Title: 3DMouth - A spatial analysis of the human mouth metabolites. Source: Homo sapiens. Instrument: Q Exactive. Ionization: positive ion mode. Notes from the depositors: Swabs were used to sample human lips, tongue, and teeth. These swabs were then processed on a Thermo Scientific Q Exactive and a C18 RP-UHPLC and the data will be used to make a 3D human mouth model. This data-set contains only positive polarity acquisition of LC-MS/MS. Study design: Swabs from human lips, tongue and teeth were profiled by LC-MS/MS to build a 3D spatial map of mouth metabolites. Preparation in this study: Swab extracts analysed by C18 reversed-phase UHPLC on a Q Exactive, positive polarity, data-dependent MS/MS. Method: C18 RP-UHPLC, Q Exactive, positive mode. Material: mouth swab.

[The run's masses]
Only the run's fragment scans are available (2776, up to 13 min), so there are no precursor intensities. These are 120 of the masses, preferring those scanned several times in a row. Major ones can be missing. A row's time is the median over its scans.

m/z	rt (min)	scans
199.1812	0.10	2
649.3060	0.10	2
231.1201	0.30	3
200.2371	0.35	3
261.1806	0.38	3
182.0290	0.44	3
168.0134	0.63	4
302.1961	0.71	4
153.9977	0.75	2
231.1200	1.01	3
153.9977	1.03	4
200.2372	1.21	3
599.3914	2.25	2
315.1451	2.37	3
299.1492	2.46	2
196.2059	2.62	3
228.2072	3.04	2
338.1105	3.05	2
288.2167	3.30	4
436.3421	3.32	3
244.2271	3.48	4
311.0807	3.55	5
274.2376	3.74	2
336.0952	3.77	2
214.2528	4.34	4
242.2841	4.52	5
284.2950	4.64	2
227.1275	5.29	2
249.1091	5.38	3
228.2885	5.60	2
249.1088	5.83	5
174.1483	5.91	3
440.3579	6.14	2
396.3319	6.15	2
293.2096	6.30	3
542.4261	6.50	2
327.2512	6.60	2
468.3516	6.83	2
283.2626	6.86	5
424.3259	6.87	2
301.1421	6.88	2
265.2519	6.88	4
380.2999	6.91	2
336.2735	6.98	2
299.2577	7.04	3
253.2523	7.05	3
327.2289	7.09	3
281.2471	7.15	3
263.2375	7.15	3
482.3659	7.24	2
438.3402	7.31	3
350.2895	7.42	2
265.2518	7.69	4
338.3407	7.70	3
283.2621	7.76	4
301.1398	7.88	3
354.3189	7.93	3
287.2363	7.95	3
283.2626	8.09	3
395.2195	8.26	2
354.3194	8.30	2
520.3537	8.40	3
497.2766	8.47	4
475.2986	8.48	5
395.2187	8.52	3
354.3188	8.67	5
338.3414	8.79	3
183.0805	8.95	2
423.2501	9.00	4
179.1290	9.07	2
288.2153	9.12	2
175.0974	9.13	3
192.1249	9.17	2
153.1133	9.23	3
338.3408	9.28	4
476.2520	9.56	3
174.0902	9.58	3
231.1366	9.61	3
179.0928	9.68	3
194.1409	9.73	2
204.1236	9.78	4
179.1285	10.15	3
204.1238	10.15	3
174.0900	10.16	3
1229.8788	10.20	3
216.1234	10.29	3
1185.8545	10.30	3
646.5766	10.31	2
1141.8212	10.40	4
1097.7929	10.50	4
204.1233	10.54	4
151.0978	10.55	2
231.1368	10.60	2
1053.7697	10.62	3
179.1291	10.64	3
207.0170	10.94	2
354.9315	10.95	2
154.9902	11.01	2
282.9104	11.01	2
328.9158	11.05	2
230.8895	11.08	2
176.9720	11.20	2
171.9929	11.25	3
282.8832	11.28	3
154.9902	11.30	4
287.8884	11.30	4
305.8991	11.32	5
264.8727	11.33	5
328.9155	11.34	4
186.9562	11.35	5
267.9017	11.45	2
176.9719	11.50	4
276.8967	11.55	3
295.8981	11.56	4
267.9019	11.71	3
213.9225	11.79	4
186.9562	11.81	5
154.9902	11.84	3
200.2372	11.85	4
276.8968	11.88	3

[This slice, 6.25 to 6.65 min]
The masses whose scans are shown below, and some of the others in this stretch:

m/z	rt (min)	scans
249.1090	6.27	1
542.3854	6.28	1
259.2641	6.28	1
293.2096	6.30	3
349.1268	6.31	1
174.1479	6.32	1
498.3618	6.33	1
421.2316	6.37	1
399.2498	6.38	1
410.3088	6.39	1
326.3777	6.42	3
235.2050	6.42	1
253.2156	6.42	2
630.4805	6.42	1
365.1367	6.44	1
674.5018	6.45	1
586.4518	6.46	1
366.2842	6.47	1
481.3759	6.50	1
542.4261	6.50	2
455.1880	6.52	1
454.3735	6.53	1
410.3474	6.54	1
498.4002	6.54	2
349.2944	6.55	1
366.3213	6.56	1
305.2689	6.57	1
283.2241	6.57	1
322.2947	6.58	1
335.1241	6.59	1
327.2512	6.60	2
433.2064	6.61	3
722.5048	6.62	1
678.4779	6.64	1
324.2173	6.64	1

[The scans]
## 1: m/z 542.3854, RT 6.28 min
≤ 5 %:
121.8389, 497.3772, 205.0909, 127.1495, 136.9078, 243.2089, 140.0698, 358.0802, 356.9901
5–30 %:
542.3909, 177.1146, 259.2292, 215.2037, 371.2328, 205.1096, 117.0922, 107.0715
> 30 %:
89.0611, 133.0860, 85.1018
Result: Fragments with one fitting formula: 89.0611 C4H9O2+, 85.1018 C6H13+. Commonly read as 89.0611 (polyethylene glycol unit), though other structures fit. Formula: undetermined. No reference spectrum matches.

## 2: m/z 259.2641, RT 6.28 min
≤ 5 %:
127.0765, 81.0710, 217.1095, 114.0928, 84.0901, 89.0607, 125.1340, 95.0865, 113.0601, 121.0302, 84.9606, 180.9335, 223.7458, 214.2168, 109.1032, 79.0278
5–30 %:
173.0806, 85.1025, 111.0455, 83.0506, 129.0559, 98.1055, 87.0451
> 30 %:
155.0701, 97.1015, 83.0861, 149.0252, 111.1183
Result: Ion C16H35O2+, likely [M+H]+ of C16H34O2; structure open.
Assigned peaks:
- 81.0710 = C6H9+
- 83.0861 = C6H11+
- 85.1025 = C6H13+
- 97.1015 = C7H13+
- 111.1183 = C8H15+
Candidates for C16H34O2 [M+H]+, with the chance of each:
- 8% 1,16-Hexadecanediol, OCCCCCCCCCCCCCCCCO
- 7% hexadecane-1,8-diol, CCCCCCCCC(O)CCCCCCCO
- 4% hexadecane-1,9-diol, CCCCCCCC(O)CCCCCCCCO (in silico)
- 3% hexadecane-1,12-diol, CCCCC(O)CCCCCCCCCCCO
- 3% hexadecane-1,6-diol, CCCCCCCCCCC(O)CCCCCO (in silico)
- 75% not listed

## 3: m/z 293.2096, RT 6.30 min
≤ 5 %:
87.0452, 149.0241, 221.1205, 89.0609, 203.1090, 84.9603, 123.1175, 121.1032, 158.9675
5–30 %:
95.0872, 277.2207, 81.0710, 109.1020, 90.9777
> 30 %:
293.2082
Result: Fragments with one fitting formula: 121.1032 C9H13+, 109.1020 C8H13+, 95.0872 C7H11+, 89.0609 C4H9O2+, 87.0452 C4H7O2+, 81.0710 C6H9+. Commonly read as 89.0609 (polyethylene glycol unit), though other structures fit. Formula: undetermined. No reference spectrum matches.

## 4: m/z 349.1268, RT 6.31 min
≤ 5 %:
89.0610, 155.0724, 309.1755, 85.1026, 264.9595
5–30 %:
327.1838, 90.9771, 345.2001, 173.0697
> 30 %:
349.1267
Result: Fragments with one fitting formula: 89.0610 C4H9O2+, 85.1026 C6H13+. Formula: undetermined. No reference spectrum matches.

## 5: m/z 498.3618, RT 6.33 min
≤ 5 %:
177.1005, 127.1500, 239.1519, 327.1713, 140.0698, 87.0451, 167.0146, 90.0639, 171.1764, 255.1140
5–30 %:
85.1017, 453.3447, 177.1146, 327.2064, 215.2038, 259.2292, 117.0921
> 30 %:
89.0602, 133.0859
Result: Mass differences fit CH3NO to 453.3447. Fragments with one fitting formula: 89.0602 C4H9O2+, 85.1017 C6H13+. Commonly read as 89.0602 (polyethylene glycol unit), though other structures fit. Formula: undetermined. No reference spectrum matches.

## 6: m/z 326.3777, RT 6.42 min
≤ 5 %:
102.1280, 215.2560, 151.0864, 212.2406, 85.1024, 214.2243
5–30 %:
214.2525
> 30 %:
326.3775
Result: Tentative composition C22H48N+.
Assigned peaks:
- 102.1280 = C6H16N+
- 214.2525 = C14H32N+
- 326.3775 = C22H48N+ (precursor)

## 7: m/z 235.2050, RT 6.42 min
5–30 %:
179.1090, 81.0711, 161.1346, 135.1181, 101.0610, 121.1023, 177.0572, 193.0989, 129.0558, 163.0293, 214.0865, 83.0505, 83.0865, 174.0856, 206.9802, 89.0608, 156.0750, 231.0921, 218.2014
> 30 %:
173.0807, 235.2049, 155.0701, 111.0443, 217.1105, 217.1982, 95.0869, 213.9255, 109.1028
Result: Tentative composition C16H27O+. A better scan would help confirm this.

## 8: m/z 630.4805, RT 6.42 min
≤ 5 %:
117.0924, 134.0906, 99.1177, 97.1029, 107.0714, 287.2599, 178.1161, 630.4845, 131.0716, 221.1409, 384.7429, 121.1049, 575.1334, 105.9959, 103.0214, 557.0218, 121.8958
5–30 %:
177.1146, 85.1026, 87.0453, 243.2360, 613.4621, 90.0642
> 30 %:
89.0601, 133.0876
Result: Tentatively CCCCCCCCCCCOCCOCCOCCOCCOCCOCCOCCOCCOCCOCCO or a related isomer (C31H64O11, [M+NH4]+). Likely class: Organooxygen compounds.
Assigned peaks:
- 85.1026 = C6H13+
- 87.0453 = C4H7O2+
- 89.0601 = C4H9O2+
- 133.0876 = C6H13O3+
- 177.1146 = C8H17O4+
- 630.4845 = C31H68NO11+ (precursor)

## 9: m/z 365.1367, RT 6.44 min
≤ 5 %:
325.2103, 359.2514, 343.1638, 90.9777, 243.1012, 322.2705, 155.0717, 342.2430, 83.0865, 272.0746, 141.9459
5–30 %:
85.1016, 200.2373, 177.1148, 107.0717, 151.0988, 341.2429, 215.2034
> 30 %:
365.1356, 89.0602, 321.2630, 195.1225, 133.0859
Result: Tentatively Di(propylene glycol) dibenzoate, CC(COCC(C)OC(=O)c1ccccc1)OC(=O)c1ccccc1 or a related isomer (C20H22O5, [M+Na]+).
Assigned peaks:
- 85.1016 = C6H13+
- 107.0717 = C4H11O3+
- 151.0988 = C6H15O4+
- 365.1356 = C20H22NaO5+ (precursor)
Candidates for C20H22O5 [M+Na]+, with the chance of each:
- 12% Di(propylene glycol) dibenzoate, CC(COCC(C)OC(=O)c1ccccc1)OC(=O)c1ccccc1
- 5% 3-(3-benzoyloxypropoxy)propyl benzoate, O=C(OCCCOCCCOC(=O)c1ccccc1)c1ccccc1
- 83% not listed

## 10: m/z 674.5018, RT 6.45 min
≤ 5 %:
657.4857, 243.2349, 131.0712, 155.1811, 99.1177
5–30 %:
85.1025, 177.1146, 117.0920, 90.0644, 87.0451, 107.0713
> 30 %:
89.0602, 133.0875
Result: Tentatively CCCCCCCCCCCOCCOCCOCCOCCOCCOCCOCCOCCOCCOCCOCCO or a related isomer (C33H68O12, [M+NH4]+). Likely class: Organooxygen compounds.
Assigned peaks:
- 85.1025 = C6H13+
- 87.0451 = C4H7O2+
- 89.0602 = C4H9O2+
- 107.0713 = C4H11O3+
- 117.0920 = C6H13O2+
- 133.0875 = C6H13O3+
- 177.1146 = C8H17O4+

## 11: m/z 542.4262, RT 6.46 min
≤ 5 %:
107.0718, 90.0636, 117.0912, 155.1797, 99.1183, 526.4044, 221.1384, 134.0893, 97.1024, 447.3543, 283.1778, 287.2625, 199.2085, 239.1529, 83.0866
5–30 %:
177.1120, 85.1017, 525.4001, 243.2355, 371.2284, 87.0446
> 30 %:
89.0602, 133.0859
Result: Tentatively CCCCCCCCCCCOCCOCCOCCOCCOCCOCCOCCOCCO or a related isomer (C27H56O9, [M+NH4]+). Likely class: Organooxygen compounds.
Assigned peaks:
- 85.1017 = C6H13+
- 87.0446 = C4H7O2+
- 89.0602 = C4H9O2+
- 107.0718 = C4H11O3+
- 117.0912 = C6H13O2+
- 133.0859 = C6H13O3+
- 177.1120 = C8H17O4+
- 243.2355 = C15H31O2+
- 371.2284 = C16H35O9+
- 525.4001 = C27H57O9+ loss of NH3

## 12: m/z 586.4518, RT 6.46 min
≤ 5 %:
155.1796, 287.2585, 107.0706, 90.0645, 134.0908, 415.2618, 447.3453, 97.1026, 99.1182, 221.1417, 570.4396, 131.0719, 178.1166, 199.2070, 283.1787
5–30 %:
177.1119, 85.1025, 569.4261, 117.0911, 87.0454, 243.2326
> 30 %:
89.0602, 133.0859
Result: [M+NH4]+ of C29H60O10; probably CCCCCCCCCCCOCCOCCOCCOCCOCCOCCOCCOCCOCCO or a near isomer.
Assigned peaks:
- 85.1025 = C6H13+
- 87.0454 = C4H7O2+
- 89.0602 = C4H9O2+
- 107.0706 = C4H11O3+
- 117.0911 = C6H13O2+
- 133.0859 = C6H13O3+
- 155.1796 = C11H23+
- 177.1119 = C8H17O4+
- 243.2326 = C15H31O2+
- 287.2585 = C17H35O3+
- 569.4261 = C29H61O10+ loss of NH3

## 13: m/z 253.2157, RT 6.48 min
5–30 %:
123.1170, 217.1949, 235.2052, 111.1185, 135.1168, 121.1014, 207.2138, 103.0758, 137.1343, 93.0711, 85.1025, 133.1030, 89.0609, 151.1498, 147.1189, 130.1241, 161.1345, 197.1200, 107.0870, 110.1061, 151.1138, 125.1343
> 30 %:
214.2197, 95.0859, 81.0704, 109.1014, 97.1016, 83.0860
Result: Ion formula C16H29O2+; adduct and structure open. Likely class: Fatty Acyls.
Assigned peaks:
- 81.0704 = C6H9+
- 83.0860 = C6H11+
- 85.1025 = C6H13+
- 93.0711 = C7H9+
- 95.0859 = C7H11+
- 97.1016 = C7H13+
- 103.0758 = C5H11O2+
- 107.0870 = C8H11+
- 109.1014 = C8H13+
- 111.1185 = C8H15+
- 121.1014 = C9H13+
- 123.1170 = C9H15+
- 125.1343 = C9H17+
- 133.1030 = C10H13+
- 135.1168 = C10H15+
- 137.1343 = C10H17+
- 151.1138 = C10H15O+
- 151.1498 = C11H19+
- 207.2138 = C15H27+ loss of CH2O2
- 217.1949 = C16H25+ loss of 2 H2O
- 235.2052 = C16H27O+ loss of H2O

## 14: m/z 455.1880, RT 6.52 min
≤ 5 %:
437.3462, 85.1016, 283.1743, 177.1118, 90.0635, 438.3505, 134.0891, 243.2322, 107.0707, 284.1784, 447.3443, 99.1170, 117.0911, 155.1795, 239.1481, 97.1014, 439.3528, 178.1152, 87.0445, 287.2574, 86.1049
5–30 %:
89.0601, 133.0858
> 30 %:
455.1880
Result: Tentatively 1,4,7,14,17,20-hexaoxacyclohexacosane-8,13,21,26-tetrone, O=C1CCCCC(=O)OCCOCCOC(=O)CCCCC(=O)OCCOCCO1 (C20H32O10, [M+Na]+). Likely class: Carboxylic acids and derivatives. Another ion of the same compound would help confirm this.
Assigned peaks:
- 85.1016 = C6H13+
- 89.0601 = C4H9O2+
- 133.0858 = C6H13O3+
- 177.1118 = C8H17O4+
- 283.1743 = C12H27O7+
- 455.1880 = C20H32NaO10+ (precursor)

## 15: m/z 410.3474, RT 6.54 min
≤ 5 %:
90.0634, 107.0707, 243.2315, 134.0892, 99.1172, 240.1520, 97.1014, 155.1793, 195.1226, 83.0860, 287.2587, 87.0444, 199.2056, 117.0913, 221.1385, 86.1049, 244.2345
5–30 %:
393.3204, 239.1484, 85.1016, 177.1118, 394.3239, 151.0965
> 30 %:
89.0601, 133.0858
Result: Tentatively 2-[2-[2-[2-(2-undecoxyethoxy)ethoxy]ethoxy]ethoxy]ethanol, CCCCCCCCCCCOCCOCCOCCOCCOCCO or a related isomer (C21H44O6, [M+NH4]+). Likely class: Organooxygen compounds.
Assigned peaks:
- 85.1016 = C6H13+
- 107.0707 = C4H11O3+
- 151.0965 = C6H15O4+
- 239.1484 = C10H23O6+
- 393.3204 = C21H45O6+ loss of NH3

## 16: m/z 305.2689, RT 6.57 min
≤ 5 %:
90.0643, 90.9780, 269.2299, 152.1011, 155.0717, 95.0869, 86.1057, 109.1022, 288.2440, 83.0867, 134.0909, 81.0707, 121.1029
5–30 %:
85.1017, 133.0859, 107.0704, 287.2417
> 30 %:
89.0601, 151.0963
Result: [M+H]+ of C17H36O4; probably 2-[2-(2-undecoxyethoxy)ethoxy]ethanol, CCCCCCCCCCCOCCOCCOCCO or a near isomer.
Assigned peaks:
- 85.1017 = C6H13+
- 107.0704 = C4H11O3+
- 151.0963 = C6H15O4+

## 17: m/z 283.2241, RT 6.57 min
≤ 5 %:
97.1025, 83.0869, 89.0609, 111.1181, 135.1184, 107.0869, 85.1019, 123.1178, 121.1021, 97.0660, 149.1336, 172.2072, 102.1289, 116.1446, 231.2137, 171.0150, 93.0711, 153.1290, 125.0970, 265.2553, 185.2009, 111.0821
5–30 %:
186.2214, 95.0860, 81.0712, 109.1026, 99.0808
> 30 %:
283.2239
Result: Tentative composition C15H32NaO3+. Likely class: Organooxygen compounds. Another ion of the same compound would help confirm this.
Assigned peaks:
- 81.0712 = C6H9+
- 83.0869 = C6H11+
- 85.1019 = C6H13+
- 95.0860 = C7H11+
- 97.0660 = C6H9O+
- 97.1025 = C7H13+
- 99.0808 = C6H11O+
- 107.0869 = C8H11+
- 109.1026 = C8H13+
- 111.1181 = C8H15+
- 121.1021 = C9H13+
- 123.1178 = C9H15+
- 135.1184 = C10H15+
- 149.1336 = C11H17+
- 283.2239 = C15H32NaO3+ (precursor)

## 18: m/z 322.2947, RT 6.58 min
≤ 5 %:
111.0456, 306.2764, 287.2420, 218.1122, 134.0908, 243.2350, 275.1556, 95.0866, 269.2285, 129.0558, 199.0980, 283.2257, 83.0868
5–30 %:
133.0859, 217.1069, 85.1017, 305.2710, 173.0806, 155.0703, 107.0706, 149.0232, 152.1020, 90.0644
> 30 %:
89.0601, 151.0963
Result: Elutes with scan 16, and together they fit one molecule, C17H36O4, as [M+H]+ there and [M+NH4]+ here. Tentatively 2-[2-(2-undecoxyethoxy)ethoxy]ethanol, CCCCCCCCCCCOCCOCCOCCO or a related isomer (C17H36O4, [M+NH4]+). Likely class: Organooxygen compounds.
Assigned peaks:
- 85.1017 = C6H13+
- 107.0706 = C4H11O3+
- 151.0963 = C6H15O4+
- 305.2710 = C17H37O4+ loss of NH3

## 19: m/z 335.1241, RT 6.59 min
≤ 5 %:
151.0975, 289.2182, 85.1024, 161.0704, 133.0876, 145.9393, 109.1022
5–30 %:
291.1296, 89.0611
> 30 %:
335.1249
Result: Ion formula C19H20NaO4+; adduct and structure open. Another ion of the same compound would help confirm this.

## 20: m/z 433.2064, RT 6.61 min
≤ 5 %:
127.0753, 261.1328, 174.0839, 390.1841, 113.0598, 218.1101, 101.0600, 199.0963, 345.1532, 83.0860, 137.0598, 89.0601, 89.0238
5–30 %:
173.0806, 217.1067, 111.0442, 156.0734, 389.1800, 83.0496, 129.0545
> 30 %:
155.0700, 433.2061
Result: Tentatively 1,4,7,14,17,20-hexaoxacyclohexacosane-8,13,21,26-tetrone, O=C1CCCCC(=O)OCCOCCOC(=O)CCCCC(=O)OCCOCCO1 (C20H32O10, [M+H]+). Likely class: Carboxylic acids and derivatives.
Assigned peaks:
- 83.0496 = C5H7O+
- 111.0442 = C6H7O2+
- 127.0753 = C7H11O2+
- 129.0545 = C6H9O3+
- 155.0700 = C8H11O3+
- 173.0806 = C8H13O4+
- 217.1067 = C10H17O5+
- 389.1800 = C18H29O9+ loss of C2H4O
- 433.2061 = C20H33O10+ (precursor)
Candidates for C20H32O10 [M+H]+, with the chance of each:
- 67% 1,4,7,14,17,20-hexaoxacyclohexacosane-8,13,21,26-tetrone, O=C1CCCCC(=O)OCCOCCOC(=O)CCCCC(=O)OCCOCCO1
- 33% not listed

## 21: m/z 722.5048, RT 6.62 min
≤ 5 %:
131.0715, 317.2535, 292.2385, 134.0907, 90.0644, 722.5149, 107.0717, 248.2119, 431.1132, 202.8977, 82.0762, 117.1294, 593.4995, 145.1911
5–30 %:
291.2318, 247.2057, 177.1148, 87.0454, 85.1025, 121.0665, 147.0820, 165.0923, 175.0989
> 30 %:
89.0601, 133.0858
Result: Tentatively CCCCCCCCCc1ccc(OCCOCCOCCOCCOCCOCCOCCOCCOCCOCCOCCO)cc1 or a related isomer (C37H68O12, [M+NH4]+). Likely class: Phenol ethers.
Assigned peaks:
- 85.1025 = C6H13+
- 87.0454 = C4H7O2+
- 89.0601 = C4H9O2+
- 121.0665 = C8H9O+
- 131.0715 = C6H11O3+
- 133.0858 = C6H13O3+
- 147.0820 = C10H11O+
- 165.0923 = C10H13O2+
- 175.0989 = C8H15O4+
- 247.2057 = C17H27O+
- 291.2318 = C19H31O2+
- 722.5149 = C37H72NO12+ (precursor)
Candidates for C37H68O12 [M+NH4]+, with the chance of each:
- 37% CCCCCCCCCc1ccc(OCCOCCOCCOCCOCCOCCOCCOCCOCCOCCOCCO)cc1
- 11% CCCCCCC(C)(C)c1ccc(OCCOCCOCCOCCOCCOCCOCCOCCOCCOCCOCCO)cc1
- 6% CCC(C)CCC(CC)c1ccc(OCCOCCOCCOCCOCCOCCOCCOCCOCCOCCOCCO)cc1
- 46% not listed

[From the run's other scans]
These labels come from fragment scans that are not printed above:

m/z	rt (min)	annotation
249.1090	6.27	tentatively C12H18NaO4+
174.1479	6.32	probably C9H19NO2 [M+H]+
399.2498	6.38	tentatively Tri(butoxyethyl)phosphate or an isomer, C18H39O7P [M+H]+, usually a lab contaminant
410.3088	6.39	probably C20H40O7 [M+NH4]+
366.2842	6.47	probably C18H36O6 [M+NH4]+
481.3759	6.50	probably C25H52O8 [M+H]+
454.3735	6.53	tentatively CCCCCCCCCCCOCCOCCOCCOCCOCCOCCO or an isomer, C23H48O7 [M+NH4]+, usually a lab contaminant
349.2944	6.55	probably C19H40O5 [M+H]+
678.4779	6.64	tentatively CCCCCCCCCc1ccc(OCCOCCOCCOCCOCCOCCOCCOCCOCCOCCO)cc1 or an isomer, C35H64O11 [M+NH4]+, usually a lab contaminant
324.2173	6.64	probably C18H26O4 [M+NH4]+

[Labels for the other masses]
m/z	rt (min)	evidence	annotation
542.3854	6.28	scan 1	no label
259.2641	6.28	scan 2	probably C16H34O2 [M+H]+
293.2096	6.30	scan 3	no label
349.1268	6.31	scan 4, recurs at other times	no label (perhaps background, or a peak's tail)
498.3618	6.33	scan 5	no label
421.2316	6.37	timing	probably [M+Na]+ of the molecule that gives 399.2498 (tentatively Tri(butoxyethyl)phosphate or an isomer), usually a lab contaminant
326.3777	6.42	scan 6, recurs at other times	tentatively C22H48N+ (perhaps background, or a peak's tail)
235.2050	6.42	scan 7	tentatively C16H27O+
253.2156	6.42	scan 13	C16H29O2+
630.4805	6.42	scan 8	tentatively CCCCCCCCCCCOCCOCCOCCOCCOCCOCCOCCOCCOCCOCCO or an isomer, C31H64O11 [M+NH4]+, usually a lab contaminant
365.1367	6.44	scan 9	tentatively Di(propylene glycol) dibenzoate or an isomer, C20H22O5 [M+Na]+, usually a lab contaminant
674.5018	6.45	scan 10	tentatively CCCCCCCCCCCOCCOCCOCCOCCOCCOCCOCCOCCOCCOCCOCCO or an isomer, C33H68O12 [M+NH4]+, usually a lab contaminant
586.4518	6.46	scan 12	likely CCCCCCCCCCCOCCOCCOCCOCCOCCOCCOCCOCCOCCO or an isomer, C29H60O10 [M+NH4]+, usually a lab contaminant
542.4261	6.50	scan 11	tentatively CCCCCCCCCCCOCCOCCOCCOCCOCCOCCOCCOCCO or an isomer, C27H56O9 [M+NH4]+, usually a lab contaminant
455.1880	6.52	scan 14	tentatively 1,4,7,14,17,20-hexaoxacyclohexacosane-8,13,21,26-tetrone, C20H32O10 [M+Na]+, usually a lab contaminant
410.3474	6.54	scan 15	tentatively 2-[2-[2-[2-(2-undecoxyethoxy)ethoxy]ethoxy]ethoxy]ethanol or an isomer, C21H44O6 [M+NH4]+, usually a lab contaminant
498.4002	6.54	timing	probably [M+NH4]+ of the molecule that gives 481.3759 (C25H52O8)
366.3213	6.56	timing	probably [M+NH4]+ of the molecule that gives 349.2944 (C19H40O5)
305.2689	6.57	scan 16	likely 2-[2-(2-undecoxyethoxy)ethoxy]ethanol or an isomer, C17H36O4 [M+H]+, usually a lab contaminant
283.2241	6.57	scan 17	tentatively C15H32NaO3+
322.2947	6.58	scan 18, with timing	probably [M+NH4]+ of the molecule that gives 305.2689 (likely 2-[2-(2-undecoxyethoxy)ethoxy]ethanol or an isomer), usually a lab contaminant
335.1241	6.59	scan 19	probably C19H20NaO4+
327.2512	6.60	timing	probably [M+Na]+ of the molecule that gives 305.2689 (likely 2-[2-(2-undecoxyethoxy)ethoxy]ethanol or an isomer), usually a lab contaminant
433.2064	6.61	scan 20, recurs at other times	tentatively 1,4,7,14,17,20-hexaoxacyclohexacosane-8,13,21,26-tetrone, C20H32O10 [M+H]+, usually a lab contaminant (perhaps background, or a peak's tail)
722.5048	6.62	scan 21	tentatively CCCCCCCCCc1ccc(OCCOCCOCCOCCOCCOCCOCCOCCOCCOCCOCCO)cc1 or an isomer, C37H68O12 [M+NH4]+, usually a lab contaminant

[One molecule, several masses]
- At 6.38 min, 2 masses probably come from one molecule, tentatively Tri(butoxyethyl)phosphate or an isomer (C18H39O7P), usually a lab contaminant: 399.2498 [M+H]+ and 421.2316 [M+Na]+.
- At 6.50 min, 2 masses probably come from one molecule, C25H52O8: 481.3759 [M+H]+ and 498.4002 [M+NH4]+.
- At 6.55 min, 2 masses probably come from one molecule, C19H40O5: 349.2944 [M+H]+ and 366.3213 [M+NH4]+.
- At 6.57 min, 3 masses probably come from one molecule, likely 2-[2-(2-undecoxyethoxy)ethoxy]ethanol or an isomer (C17H36O4), usually a lab contaminant: 305.2689 [M+H]+, 327.2512 [M+Na]+ and 322.2947 [M+NH4]+.